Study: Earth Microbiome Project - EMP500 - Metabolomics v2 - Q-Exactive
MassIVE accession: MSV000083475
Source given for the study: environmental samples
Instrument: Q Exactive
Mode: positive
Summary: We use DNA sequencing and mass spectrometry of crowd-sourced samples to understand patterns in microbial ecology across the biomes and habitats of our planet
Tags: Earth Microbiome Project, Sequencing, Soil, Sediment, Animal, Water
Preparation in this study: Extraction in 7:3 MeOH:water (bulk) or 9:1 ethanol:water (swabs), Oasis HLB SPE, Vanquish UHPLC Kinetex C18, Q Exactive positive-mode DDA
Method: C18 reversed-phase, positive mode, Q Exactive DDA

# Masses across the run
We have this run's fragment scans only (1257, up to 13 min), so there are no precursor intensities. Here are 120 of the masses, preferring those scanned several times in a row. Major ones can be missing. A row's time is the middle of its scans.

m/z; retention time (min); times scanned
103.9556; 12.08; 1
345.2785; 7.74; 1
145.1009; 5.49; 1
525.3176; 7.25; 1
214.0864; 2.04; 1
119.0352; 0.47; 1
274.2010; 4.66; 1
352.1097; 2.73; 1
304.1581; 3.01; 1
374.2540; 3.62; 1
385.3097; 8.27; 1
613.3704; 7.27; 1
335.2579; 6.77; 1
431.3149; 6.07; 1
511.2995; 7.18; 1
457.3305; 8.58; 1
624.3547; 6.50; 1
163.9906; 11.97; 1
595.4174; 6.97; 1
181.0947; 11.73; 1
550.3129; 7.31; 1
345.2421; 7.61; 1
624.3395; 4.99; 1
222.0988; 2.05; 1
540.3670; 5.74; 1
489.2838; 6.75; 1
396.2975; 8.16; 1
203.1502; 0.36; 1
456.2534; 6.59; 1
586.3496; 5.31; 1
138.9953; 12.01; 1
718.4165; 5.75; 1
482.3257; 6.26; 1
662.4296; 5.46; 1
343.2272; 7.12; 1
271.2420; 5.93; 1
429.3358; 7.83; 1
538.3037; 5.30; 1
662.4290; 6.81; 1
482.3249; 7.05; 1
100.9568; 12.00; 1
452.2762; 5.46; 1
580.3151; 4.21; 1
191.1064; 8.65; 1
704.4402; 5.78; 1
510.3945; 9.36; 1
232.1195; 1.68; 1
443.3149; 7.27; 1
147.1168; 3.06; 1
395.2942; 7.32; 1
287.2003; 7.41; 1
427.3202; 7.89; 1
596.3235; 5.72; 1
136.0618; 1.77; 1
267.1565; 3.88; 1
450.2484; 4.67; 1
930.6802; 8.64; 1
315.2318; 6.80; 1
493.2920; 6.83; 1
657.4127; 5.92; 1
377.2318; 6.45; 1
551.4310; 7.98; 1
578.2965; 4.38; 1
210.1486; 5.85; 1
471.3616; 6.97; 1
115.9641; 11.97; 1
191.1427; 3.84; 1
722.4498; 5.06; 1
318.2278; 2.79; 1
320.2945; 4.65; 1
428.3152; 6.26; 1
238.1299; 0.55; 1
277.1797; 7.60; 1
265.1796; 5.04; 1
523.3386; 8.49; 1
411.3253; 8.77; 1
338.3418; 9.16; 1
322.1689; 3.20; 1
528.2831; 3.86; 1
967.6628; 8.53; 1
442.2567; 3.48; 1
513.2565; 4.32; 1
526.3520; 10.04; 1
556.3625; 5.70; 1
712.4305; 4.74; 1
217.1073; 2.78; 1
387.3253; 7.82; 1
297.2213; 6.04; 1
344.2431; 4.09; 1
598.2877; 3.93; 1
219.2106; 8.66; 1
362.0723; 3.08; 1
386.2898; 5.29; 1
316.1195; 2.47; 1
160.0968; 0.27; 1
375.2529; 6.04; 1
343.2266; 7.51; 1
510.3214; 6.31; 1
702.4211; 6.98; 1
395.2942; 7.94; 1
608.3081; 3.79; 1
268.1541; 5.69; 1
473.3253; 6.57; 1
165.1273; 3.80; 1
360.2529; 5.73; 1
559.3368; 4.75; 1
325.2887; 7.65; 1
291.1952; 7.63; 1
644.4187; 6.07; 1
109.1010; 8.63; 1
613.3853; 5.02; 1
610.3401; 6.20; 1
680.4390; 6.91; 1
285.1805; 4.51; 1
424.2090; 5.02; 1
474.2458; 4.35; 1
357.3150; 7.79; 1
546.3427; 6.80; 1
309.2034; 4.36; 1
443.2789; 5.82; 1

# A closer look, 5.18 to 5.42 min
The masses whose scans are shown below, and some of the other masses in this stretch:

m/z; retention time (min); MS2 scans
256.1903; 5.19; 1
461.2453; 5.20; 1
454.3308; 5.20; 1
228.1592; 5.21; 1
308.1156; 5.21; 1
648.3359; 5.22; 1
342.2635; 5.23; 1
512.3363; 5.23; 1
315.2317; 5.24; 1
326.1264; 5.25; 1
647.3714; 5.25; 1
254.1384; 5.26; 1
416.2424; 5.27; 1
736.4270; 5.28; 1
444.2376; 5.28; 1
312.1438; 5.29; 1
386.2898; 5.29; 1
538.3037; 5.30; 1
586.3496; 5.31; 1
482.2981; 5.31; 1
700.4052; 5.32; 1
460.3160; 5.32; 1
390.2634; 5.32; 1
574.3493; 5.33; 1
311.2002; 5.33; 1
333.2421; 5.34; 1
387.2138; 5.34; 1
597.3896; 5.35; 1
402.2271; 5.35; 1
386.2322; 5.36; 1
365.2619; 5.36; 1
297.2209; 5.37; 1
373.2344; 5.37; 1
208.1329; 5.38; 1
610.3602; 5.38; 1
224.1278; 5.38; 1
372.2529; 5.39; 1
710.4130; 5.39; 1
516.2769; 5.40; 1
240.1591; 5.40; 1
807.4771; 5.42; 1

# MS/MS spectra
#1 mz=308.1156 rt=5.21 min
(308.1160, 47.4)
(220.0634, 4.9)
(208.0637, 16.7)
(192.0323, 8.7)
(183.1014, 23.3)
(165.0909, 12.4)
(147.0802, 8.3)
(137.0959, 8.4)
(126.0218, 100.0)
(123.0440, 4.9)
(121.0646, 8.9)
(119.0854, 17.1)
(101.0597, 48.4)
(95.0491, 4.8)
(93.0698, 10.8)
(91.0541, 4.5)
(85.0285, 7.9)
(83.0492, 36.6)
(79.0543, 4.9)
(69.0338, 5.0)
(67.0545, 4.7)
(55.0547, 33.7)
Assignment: Tentative composition C12H22NO6S+.
Fragment ions:
  55.0547: C4H7+
  67.0545: C5H7+
  69.0338: C4H5O+
  79.0543: C6H7+
  83.0492: C5H7O+
  85.0285: C4H5O2+
  91.0541: C7H7+
  93.0698: C7H9+
  95.0491: C6H7O+
  101.0597: C5H9O2+
  119.0854: C9H11+
  121.0646: C8H9O+
  123.0440: C7H7O2+
  126.0218: C2H8NO3S+
  137.0959: C9H13O+
  147.0802: C10H11O+
  165.0909: C10H13O2+
  183.1014: C10H15O3+
  192.0323: C6H10NO4S+
  208.0637: C7H14NO4S+
  220.0634: C8H14NO4S+
  308.1160: C12H22NO6S+ (precursor)

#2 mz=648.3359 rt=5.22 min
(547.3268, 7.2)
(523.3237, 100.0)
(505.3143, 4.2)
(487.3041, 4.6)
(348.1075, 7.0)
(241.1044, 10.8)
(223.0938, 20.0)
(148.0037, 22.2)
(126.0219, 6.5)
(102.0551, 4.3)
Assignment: Candidate ion formulas, none certain: C29H55NNaO11S+ 0.11.

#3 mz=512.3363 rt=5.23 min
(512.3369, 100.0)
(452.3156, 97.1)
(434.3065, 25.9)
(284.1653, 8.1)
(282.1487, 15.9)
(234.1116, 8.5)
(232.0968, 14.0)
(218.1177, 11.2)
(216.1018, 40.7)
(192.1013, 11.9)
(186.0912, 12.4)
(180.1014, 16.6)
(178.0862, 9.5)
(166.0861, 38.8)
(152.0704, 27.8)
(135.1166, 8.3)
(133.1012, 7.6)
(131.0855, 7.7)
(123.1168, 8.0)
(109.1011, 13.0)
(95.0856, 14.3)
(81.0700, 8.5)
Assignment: Losses from the precursor: C2H4O2 to 452.3156. Candidate ion formulas, none certain: C31H46NO5+ 0.86. Under C31H46NO5+: fragments: 452.3156 C29H42NO3+, 434.3065 C29H40NO2+, 284.1653 C18H22NO2+, 282.1487 C18H20NO2+, 234.1116 C13H16NO3+, 232.0968 C13H14NO3+, 218.1177 C13H16NO2+, 216.1018 C13H14NO2+, 192.1013 C11H14NO2+, 186.0912 C12H12NO+, 180.1014 C10H14NO2+, 178.0862 C10H12NO2+, 166.0861 C9H12NO2+, 152.0704 C8H10NO2+, 131.0855 C10H11+, 109.1011 C8H13+, 95.0856 C7H11+, 81.0700 C6H9+.

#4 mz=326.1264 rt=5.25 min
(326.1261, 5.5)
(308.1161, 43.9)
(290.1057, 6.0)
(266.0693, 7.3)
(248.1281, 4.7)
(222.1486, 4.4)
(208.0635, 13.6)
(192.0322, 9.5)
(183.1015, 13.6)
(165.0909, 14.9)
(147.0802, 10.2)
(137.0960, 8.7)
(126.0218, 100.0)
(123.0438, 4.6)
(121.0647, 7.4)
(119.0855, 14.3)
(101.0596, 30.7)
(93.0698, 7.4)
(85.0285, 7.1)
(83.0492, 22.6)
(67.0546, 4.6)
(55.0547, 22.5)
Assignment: Likely formula C12H23NO7S ([M+H]+, ion C12H24NO7S+). Class: Fatty Acyls.
Fragment ions:
  55.0547: C4H7+
  67.0546: C5H7+
  83.0492: C5H7O+
  85.0285: C4H5O2+
  93.0698: C7H9+
  101.0596: C5H9O2+
  119.0855: C9H11+
  121.0647: C8H9O+
  123.0438: C7H7O2+
  126.0218: C2H8NO3S+
  137.0960: C9H13O+
  147.0802: C10H11O+
  165.0909: C10H13O2+
  183.1015: C10H15O3+
  192.0322: C6H10NO4S+
  208.0635: C7H14NO4S+
  266.0693: C9H16NO6S+
  290.1057: C12H20NO5S+
  308.1161: C12H22NO6S+
  326.1261: C12H24NO7S+ (precursor)

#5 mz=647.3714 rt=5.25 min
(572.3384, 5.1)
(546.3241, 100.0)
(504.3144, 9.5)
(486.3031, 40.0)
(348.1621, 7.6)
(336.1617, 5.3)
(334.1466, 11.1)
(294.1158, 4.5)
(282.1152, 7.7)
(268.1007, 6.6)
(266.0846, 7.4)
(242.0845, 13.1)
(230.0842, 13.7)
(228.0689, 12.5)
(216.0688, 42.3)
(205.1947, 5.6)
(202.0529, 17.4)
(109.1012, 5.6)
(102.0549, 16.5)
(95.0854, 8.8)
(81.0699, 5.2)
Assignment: Fragments with one fitting formula: 109.1012 C8H13+, 102.0549 C4H8NO2+, 95.0854 C7H11+, 81.0699 C6H9+. Candidate ion formulas, none certain: C35H55N2O7S+ 0.23.

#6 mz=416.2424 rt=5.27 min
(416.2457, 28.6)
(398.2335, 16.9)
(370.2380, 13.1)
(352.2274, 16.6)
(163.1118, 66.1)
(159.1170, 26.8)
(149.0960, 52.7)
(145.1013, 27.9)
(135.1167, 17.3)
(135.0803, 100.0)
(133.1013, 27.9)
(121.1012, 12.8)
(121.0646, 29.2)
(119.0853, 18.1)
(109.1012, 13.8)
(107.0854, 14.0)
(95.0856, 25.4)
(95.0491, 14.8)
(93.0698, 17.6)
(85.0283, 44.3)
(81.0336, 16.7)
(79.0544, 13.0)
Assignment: Likely formula C24H33NO5 ([M+H]+, ion C24H34NO5+).
Fragment ions:
  79.0544: C6H7+
  81.0336: C5H5O+
  85.0283: C4H5O2+
  93.0698: C7H9+
  95.0491: C6H7O+
  95.0856: C7H11+
  107.0854: C8H11+
  109.1012: C8H13+
  119.0853: C9H11+
  121.0646: C8H9O+
  135.0803: C9H11O+
  145.1013: C11H13+
  149.0960: C10H13O+
  159.1170: C12H15+
  163.1118: C11H15O+
  352.2274: C23H30NO2+
  370.2380: C23H32NO3+
  398.2335: C24H32NO4+
  416.2457: C24H34NO5+ (precursor)

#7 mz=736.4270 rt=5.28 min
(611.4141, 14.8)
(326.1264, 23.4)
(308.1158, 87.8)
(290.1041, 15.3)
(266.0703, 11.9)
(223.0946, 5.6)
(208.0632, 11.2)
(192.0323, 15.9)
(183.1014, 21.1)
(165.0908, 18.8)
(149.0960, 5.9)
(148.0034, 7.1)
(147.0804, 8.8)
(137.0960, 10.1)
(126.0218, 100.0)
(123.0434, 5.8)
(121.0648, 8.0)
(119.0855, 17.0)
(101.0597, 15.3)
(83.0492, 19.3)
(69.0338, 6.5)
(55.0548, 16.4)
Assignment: Fragments with one fitting formula: 149.0960 C10H13O+, 137.0960 C9H13O+, 121.0648 C8H9O+, 119.0855 C9H11+, 101.0597 C5H9O2+, 83.0492 C5H7O+, 69.0338 C4H5O+, 55.0548 C4H7+.

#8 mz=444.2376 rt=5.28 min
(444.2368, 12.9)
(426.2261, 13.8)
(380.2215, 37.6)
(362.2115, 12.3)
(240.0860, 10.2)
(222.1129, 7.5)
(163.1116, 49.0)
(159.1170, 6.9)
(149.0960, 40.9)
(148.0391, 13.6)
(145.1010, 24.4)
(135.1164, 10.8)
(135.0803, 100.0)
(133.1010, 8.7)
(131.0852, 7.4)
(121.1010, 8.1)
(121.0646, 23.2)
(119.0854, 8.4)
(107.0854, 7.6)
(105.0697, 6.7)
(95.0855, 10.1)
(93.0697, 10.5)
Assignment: Ion formula C25H34NO6+; adduct and structure open.
Fragment ions:
  93.0697: C7H9+
  95.0855: C7H11+
  105.0697: C8H9+
  107.0854: C8H11+
  119.0854: C9H11+
  121.0646: C8H9O+
  131.0852: C10H11+
  135.0803: C9H11O+
  145.1010: C11H13+
  148.0391: C8H6NO2+
  149.0960: C10H13O+
  159.1170: C12H15+
  163.1116: C11H15O+
  222.1129: C12H16NO3+
  240.0860: C11H14NO5+
  362.2115: C24H28NO2+
  380.2215: C24H30NO3+
  426.2261: C25H32NO5+
  444.2368: C25H34NO6+ (precursor)

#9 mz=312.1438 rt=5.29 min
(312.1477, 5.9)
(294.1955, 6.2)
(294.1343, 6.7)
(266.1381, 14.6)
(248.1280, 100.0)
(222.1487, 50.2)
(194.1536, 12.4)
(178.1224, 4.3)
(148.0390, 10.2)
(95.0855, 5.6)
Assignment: Likely formula C15H21NO6 ([M+H]+, ion C15H22NO6+).
Possible structures for C15H21NO6 [M+H]+ (probability):
  Domoic acid, CC(=CC=CC(C)C(=O)O)C1CNC(C(=O)O)C1CC(=O)O (0.19)
  other (0.81)
Fragment ions:
  95.0855: C7H11+
  148.0390: C8H6NO2+
  178.1224: C11H16NO+
  194.1536: C12H20NO+
  222.1487: C13H20NO2+
  248.1280: C14H18NO3+
  266.1381: C14H20NO4+
  294.1343: C15H20NO5+
  312.1477: C15H22NO6+ (precursor)

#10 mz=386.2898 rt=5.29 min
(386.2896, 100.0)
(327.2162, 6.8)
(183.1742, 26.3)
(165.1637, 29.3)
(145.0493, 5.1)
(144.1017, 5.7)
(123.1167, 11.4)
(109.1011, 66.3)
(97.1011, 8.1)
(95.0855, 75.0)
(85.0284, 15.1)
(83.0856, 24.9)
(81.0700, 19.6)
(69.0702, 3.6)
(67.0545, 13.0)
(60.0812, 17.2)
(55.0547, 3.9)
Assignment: Likely formula C21H39NO5 ([M+H]+, ion C21H40NO5+).
Fragment ions:
  55.0547: C4H7+
  60.0812: C3H10N+
  67.0545: C5H7+
  69.0702: C5H9+
  81.0700: C6H9+
  83.0856: C6H11+
  85.0284: C4H5O2+
  95.0855: C7H11+
  97.1011: C7H13+
  109.1011: C8H13+
  144.1017: C7H14NO2+
  145.0493: C6H9O4+
  165.1637: C12H21+
  183.1742: C12H23O+
  327.2162: C18H31O5+
  386.2896: C21H40NO5+ (precursor)

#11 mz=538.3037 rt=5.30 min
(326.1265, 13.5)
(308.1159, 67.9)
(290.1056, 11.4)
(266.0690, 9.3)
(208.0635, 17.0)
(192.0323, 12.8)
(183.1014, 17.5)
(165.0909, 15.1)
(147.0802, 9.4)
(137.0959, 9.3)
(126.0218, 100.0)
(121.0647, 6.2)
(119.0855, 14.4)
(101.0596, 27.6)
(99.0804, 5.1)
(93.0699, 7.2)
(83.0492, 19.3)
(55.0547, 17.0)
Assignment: Candidate ion formulas, none certain: C25H48NO9S+ 0.81. Under C25H48NO9S+: assigned product ions: 326.1265 C12H24NO7S+, 308.1159 C12H22NO6S+, 290.1056 C12H20NO5S+, 266.0690 C9H16NO6S+, 208.0635 C7H14NO4S+, 192.0323 C6H10NO4S+, 183.1014 C10H15O3+, 165.0909 C10H13O2+, 147.0802 C10H11O+, 137.0959 C9H13O+, 121.0647 C8H9O+, 119.0855 C9H11+, 101.0596 C5H9O2+, 99.0804 C6H11O+, 93.0699 C7H9+, 83.0492 C5H7O+, 55.0547 C4H7+.

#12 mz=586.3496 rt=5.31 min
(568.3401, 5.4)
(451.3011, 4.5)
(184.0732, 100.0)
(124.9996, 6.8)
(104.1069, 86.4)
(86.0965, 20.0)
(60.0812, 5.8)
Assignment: [M+H]+ of PC 22:4, C30H52NO8P.
Fragment ions:
  60.0812: C3H10N+
  86.0965: C5H12N+
  104.1069: C5H14NO+
  124.9996: C2H6O4P+
  184.0732: C5H15NO4P+
  568.3401: C30H51NO7P+

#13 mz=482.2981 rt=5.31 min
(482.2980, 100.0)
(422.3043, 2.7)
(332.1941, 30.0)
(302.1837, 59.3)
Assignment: Candidate ion formulas, none certain: C26H41N3NaO4+ 0.11.

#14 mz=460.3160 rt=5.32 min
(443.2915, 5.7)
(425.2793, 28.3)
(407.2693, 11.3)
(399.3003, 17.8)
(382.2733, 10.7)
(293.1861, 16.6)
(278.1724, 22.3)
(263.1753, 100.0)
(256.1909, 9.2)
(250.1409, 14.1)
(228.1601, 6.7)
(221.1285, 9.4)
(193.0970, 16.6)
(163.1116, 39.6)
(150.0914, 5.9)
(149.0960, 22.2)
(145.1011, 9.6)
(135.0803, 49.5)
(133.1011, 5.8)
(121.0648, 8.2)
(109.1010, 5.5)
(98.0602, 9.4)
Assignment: Tentative composition C26H42N3O4+.
Fragment ions:
  98.0602: C5H8NO+
  109.1010: C8H13+
  121.0648: C8H9O+
  135.0803: C9H11O+
  145.1011: C11H13+
  149.0960: C10H13O+
  150.0914: C9H12NO+
  163.1116: C11H15O+
  193.0970: C10H13N2O2+
  221.1285: C12H17N2O2+
  228.1601: C12H22NO3+
  256.1909: C14H26NO3+
  263.1753: C15H23N2O2+
  293.1861: C16H25N2O3+
  382.2733: C25H36NO2+
  399.3003: C25H39N2O2+
  407.2693: C26H35N2O2+
  425.2793: C26H37N2O3+
  443.2915: C26H39N2O4+

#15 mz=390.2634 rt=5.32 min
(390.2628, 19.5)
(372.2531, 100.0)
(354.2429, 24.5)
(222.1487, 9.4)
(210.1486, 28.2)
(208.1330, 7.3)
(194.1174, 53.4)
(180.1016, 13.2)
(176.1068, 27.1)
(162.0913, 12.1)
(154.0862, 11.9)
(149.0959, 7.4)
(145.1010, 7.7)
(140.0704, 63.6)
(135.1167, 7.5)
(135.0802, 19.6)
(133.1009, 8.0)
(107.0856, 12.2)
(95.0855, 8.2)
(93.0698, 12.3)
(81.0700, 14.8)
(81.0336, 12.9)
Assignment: Likely formula C23H35NO4 ([M+H]+, ion C23H36NO4+).
Fragment ions:
  81.0336: C5H5O+
  81.0700: C6H9+
  93.0698: C7H9+
  95.0855: C7H11+
  107.0856: C8H11+
  135.0802: C9H11O+
  140.0704: C7H10NO2+
  145.1010: C11H13+
  149.0959: C10H13O+
  154.0862: C8H12NO2+
  162.0913: C10H12NO+
  176.1068: C11H14NO+
  180.1016: C10H14NO2+
  194.1174: C11H16NO2+
  208.1330: C12H18NO2+
  210.1486: C12H20NO2+
  222.1487: C13H20NO2+
  354.2429: C23H32NO2+
  372.2531: C23H34NO3+
  390.2628: C23H36NO4+ (precursor)

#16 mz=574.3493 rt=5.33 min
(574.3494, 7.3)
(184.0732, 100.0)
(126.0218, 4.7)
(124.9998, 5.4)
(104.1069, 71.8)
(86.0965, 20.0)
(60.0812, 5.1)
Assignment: Tentative composition C29H53NO8P+.
Fragment ions:
  60.0812: C3H10N+
  86.0965: C5H12N+
  104.1069: C5H14NO+
  124.9998: C2H6O4P+
  184.0732: C5H15NO4P+
  574.3494: C29H53NO8P+ (precursor)

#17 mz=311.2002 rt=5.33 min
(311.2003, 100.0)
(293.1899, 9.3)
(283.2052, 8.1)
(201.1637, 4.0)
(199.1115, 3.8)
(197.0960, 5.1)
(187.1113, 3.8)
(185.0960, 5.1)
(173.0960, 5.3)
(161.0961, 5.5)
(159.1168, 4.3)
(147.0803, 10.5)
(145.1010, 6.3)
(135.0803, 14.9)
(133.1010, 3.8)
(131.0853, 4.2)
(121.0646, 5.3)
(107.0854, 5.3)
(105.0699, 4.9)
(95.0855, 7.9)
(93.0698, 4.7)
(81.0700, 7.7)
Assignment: Ion formula C21H27O2+; adduct and structure open.
Fragment ions:
  81.0700: C6H9+
  93.0698: C7H9+
  95.0855: C7H11+
  105.0699: C8H9+
  107.0854: C8H11+
  121.0646: C8H9O+
  131.0853: C10H11+
  135.0803: C9H11O+
  145.1010: C11H13+
  147.0803: C10H11O+
  159.1168: C12H15+
  161.0961: C11H13O+
  173.0960: C12H13O+
  185.0960: C13H13O+
  187.1113: C13H15O+
  197.0960: C14H13O+
  199.1115: C14H15O+
  201.1637: C15H21+
  283.2052: C20H27O+
  293.1899: C21H25O+
  311.2003: C21H27O2+ (precursor)

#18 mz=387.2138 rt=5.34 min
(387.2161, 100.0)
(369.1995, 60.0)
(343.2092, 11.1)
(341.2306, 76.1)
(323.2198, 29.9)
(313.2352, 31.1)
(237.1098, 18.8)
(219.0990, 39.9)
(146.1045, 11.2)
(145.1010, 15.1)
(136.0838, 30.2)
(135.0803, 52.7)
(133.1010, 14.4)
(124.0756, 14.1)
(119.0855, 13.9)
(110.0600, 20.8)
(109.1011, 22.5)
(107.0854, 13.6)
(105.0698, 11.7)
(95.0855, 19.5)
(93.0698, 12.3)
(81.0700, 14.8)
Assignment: Likely formula C21H32O5 ([M+Na]+, ion C21H32NaO5+).

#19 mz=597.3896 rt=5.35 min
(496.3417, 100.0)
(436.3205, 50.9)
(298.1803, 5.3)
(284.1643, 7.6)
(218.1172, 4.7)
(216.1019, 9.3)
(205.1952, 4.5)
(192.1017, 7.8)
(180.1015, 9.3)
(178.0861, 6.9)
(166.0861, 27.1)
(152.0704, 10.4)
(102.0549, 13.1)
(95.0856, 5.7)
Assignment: Likely formula C35H52N2O6 ([M+H]+, ion C35H53N2O6+).
Fragment ions:
  95.0856: C7H11+
  102.0549: C4H8NO2+
  152.0704: C8H10NO2+
  166.0861: C9H12NO2+
  178.0861: C10H12NO2+
  180.1015: C10H14NO2+
  192.1017: C11H14NO2+
  205.1952: C15H25+
  216.1019: C13H14NO2+
  218.1172: C13H16NO2+
  284.1643: C18H22NO2+
  298.1803: C19H24NO2+
  436.3205: C29H42NO2+
  496.3417: C31H46NO4+

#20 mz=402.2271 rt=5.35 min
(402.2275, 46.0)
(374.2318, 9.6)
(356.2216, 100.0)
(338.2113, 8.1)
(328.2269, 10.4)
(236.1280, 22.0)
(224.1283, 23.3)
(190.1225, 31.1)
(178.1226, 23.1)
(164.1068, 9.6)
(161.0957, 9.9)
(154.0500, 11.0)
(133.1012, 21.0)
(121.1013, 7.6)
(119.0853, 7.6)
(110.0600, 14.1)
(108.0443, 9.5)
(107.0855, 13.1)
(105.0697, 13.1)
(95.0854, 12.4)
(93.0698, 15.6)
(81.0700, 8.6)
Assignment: Likely formula C23H31NO5 ([M+H]+, ion C23H32NO5+). Class: Prenol lipids.
Fragment ions:
  81.0700: C6H9+
  93.0698: C7H9+
  95.0854: C7H11+
  105.0697: C8H9+
  107.0855: C8H11+
  108.0443: C6H6NO+
  110.0600: C6H8NO+
  119.0853: C9H11+
  154.0500: C7H8NO3+
  161.0957: C11H13O+
  164.1068: C10H14NO+
  178.1226: C11H16NO+
  190.1225: C12H16NO+
  224.1283: C12H18NO3+
  236.1280: C13H18NO3+
  328.2269: C21H30NO2+
  338.2113: C22H28NO2+
  356.2216: C22H30NO3+
  374.2318: C22H32NO4+
  402.2275: C23H32NO5+ (precursor)

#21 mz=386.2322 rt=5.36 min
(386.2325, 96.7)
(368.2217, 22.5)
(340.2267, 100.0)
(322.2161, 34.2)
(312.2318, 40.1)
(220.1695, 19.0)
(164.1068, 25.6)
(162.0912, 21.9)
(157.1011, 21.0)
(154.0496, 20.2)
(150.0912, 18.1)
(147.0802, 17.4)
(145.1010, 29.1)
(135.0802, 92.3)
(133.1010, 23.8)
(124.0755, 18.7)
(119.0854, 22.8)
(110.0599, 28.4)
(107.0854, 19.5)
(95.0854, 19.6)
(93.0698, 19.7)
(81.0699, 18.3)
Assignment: Ion formula C23H32NO4+; adduct and structure open. Class: Prenol lipids.
Fragment ions:
  81.0699: C6H9+
  93.0698: C7H9+
  95.0854: C7H11+
  107.0854: C8H11+
  110.0599: C6H8NO+
  119.0854: C9H11+
  124.0755: C7H10NO+
  135.0802: C9H11O+
  145.1010: C11H13+
  147.0802: C10H11O+
  150.0912: C9H12NO+
  154.0496: C7H8NO3+
  157.1011: C12H13+
  162.0912: C10H12NO+
  164.1068: C10H14NO+
  220.1695: C14H22NO+
  312.2318: C21H30NO+
  322.2161: C22H28NO+
  340.2267: C22H30NO2+
  368.2217: C23H30NO3+
  386.2325: C23H32NO4+ (precursor)

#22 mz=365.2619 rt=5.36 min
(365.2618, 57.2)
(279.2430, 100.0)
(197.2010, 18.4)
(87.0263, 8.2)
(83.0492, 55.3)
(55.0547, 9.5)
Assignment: Formula only (level 4): C21H36N2OS, [M+H]+.
Fragment ions:
  55.0547: C4H7+
  83.0492: C5H7O+
  87.0263: C4H7S+
  197.2010: C12H25N2+
  279.2430: C17H31N2O+
  365.2618: C21H37N2OS+ (precursor)

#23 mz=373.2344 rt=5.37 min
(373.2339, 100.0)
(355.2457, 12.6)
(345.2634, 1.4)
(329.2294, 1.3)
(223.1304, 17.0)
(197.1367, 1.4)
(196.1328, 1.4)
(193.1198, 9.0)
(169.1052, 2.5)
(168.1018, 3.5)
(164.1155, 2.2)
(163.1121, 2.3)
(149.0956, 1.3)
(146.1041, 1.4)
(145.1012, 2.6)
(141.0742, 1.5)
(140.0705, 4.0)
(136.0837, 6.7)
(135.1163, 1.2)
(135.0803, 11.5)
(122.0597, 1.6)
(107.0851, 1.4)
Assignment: Likely formula C21H34O4 ([M+Na]+, ion C21H34NaO4+).
Fragment ions:
  107.0851: C8H11+
  135.0803: C9H11O+
  145.1012: C11H13+
  149.0956: C10H13O+
  163.1121: C11H15O+
  193.1198: C10H18NaO2+
  223.1304: C11H20NaO3+
  373.2339: C21H34NaO4+ (precursor)

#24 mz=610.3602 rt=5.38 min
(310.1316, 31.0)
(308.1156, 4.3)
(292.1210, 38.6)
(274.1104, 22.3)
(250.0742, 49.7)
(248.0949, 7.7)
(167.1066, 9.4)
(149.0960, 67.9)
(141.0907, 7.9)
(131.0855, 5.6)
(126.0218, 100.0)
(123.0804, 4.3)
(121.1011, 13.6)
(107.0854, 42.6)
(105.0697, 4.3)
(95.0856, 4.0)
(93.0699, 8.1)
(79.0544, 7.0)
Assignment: Fragments with one fitting formula: 149.0960 C10H13O+, 141.0907 C8H13O2+, 131.0855 C10H11+, 107.0854 C8H11+, 93.0699 C7H9+, 79.0544 C6H7+. Candidate ion formulas, none certain: C29H56NO10S+ 0.39.

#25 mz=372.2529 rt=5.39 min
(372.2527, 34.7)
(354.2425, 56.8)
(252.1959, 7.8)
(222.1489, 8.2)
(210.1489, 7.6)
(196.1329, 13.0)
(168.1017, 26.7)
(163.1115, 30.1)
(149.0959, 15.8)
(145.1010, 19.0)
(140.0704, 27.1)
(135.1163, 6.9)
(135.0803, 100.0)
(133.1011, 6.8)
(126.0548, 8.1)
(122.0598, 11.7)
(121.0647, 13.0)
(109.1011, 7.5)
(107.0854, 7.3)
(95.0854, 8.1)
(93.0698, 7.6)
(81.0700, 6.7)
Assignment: Elutes with scan 15, and the two masses fit one molecule, C23H35NO4, as [M+H]+ there and [M+H-H2O]+ here. The ion is then C23H34NO3+.
Fragment ions:
  81.0700: C6H9+
  93.0698: C7H9+
  95.0854: C7H11+
  107.0854: C8H11+
  109.1011: C8H13+
  121.0647: C8H9O+
  122.0598: C7H8NO+
  126.0548: C6H8NO2+
  135.0803: C9H11O+
  140.0704: C7H10NO2+
  145.1010: C11H13+
  149.0959: C10H13O+
  163.1115: C11H15O+
  168.1017: C9H14NO2+
  196.1329: C11H18NO2+
  210.1489: C12H20NO2+
  222.1489: C13H20NO2+
  252.1959: C15H26NO2+
  354.2425: C23H32NO2+
  372.2527: C23H34NO3+ (precursor)

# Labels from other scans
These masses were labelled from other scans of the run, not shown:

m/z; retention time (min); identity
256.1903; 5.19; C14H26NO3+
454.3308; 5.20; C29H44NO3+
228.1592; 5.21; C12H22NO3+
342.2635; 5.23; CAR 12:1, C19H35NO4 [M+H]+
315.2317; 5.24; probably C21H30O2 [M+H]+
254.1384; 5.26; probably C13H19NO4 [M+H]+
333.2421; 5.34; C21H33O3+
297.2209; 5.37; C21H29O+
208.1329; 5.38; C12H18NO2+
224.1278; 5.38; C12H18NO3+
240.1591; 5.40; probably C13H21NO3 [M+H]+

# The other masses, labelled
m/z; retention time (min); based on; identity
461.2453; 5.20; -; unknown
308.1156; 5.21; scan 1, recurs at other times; tentatively C12H22NO6S+ (perhaps background, or a peak's tail)
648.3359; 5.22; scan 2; unknown
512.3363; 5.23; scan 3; unknown
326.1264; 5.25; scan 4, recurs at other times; probably C12H23NO7S [M+H]+ (perhaps background, or a peak's tail)
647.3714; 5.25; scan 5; unknown
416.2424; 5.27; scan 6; probably C24H33NO5 [M+H]+
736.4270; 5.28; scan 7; unknown
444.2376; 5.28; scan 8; C25H34NO6+
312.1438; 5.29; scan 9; probably C15H21NO6 [M+H]+
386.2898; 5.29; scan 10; probably C21H39NO5 [M+H]+
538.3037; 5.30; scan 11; unknown
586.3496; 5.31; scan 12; PC 22:4, C30H52NO8P [M+H]+
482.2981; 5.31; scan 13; unknown
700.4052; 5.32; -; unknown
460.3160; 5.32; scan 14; tentatively C26H42N3O4+
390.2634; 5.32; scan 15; probably C23H35NO4 [M+H]+
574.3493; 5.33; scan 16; tentatively C29H53NO8P+
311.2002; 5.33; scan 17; C21H27O2+
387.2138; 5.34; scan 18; probably C21H32O5 [M+Na]+
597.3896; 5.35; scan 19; probably C35H52N2O6 [M+H]+
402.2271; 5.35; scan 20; probably C23H31NO5 [M+H]+
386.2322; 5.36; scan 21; C23H32NO4+
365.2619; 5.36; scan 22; probably C21H36N2OS [M+H]+
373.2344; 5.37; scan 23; probably C21H34O4 [M+Na]+
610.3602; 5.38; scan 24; unknown
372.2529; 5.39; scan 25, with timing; probably [M+H-H2O]+ of the molecule that gives 390.2634 (C23H35NO4)
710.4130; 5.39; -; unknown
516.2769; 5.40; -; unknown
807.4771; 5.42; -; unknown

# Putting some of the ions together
- At 5.32 min, 2 masses probably come from one molecule, C23H35NO4: 390.2634 [M+H]+ and 372.2529 [M+H-H2O]+.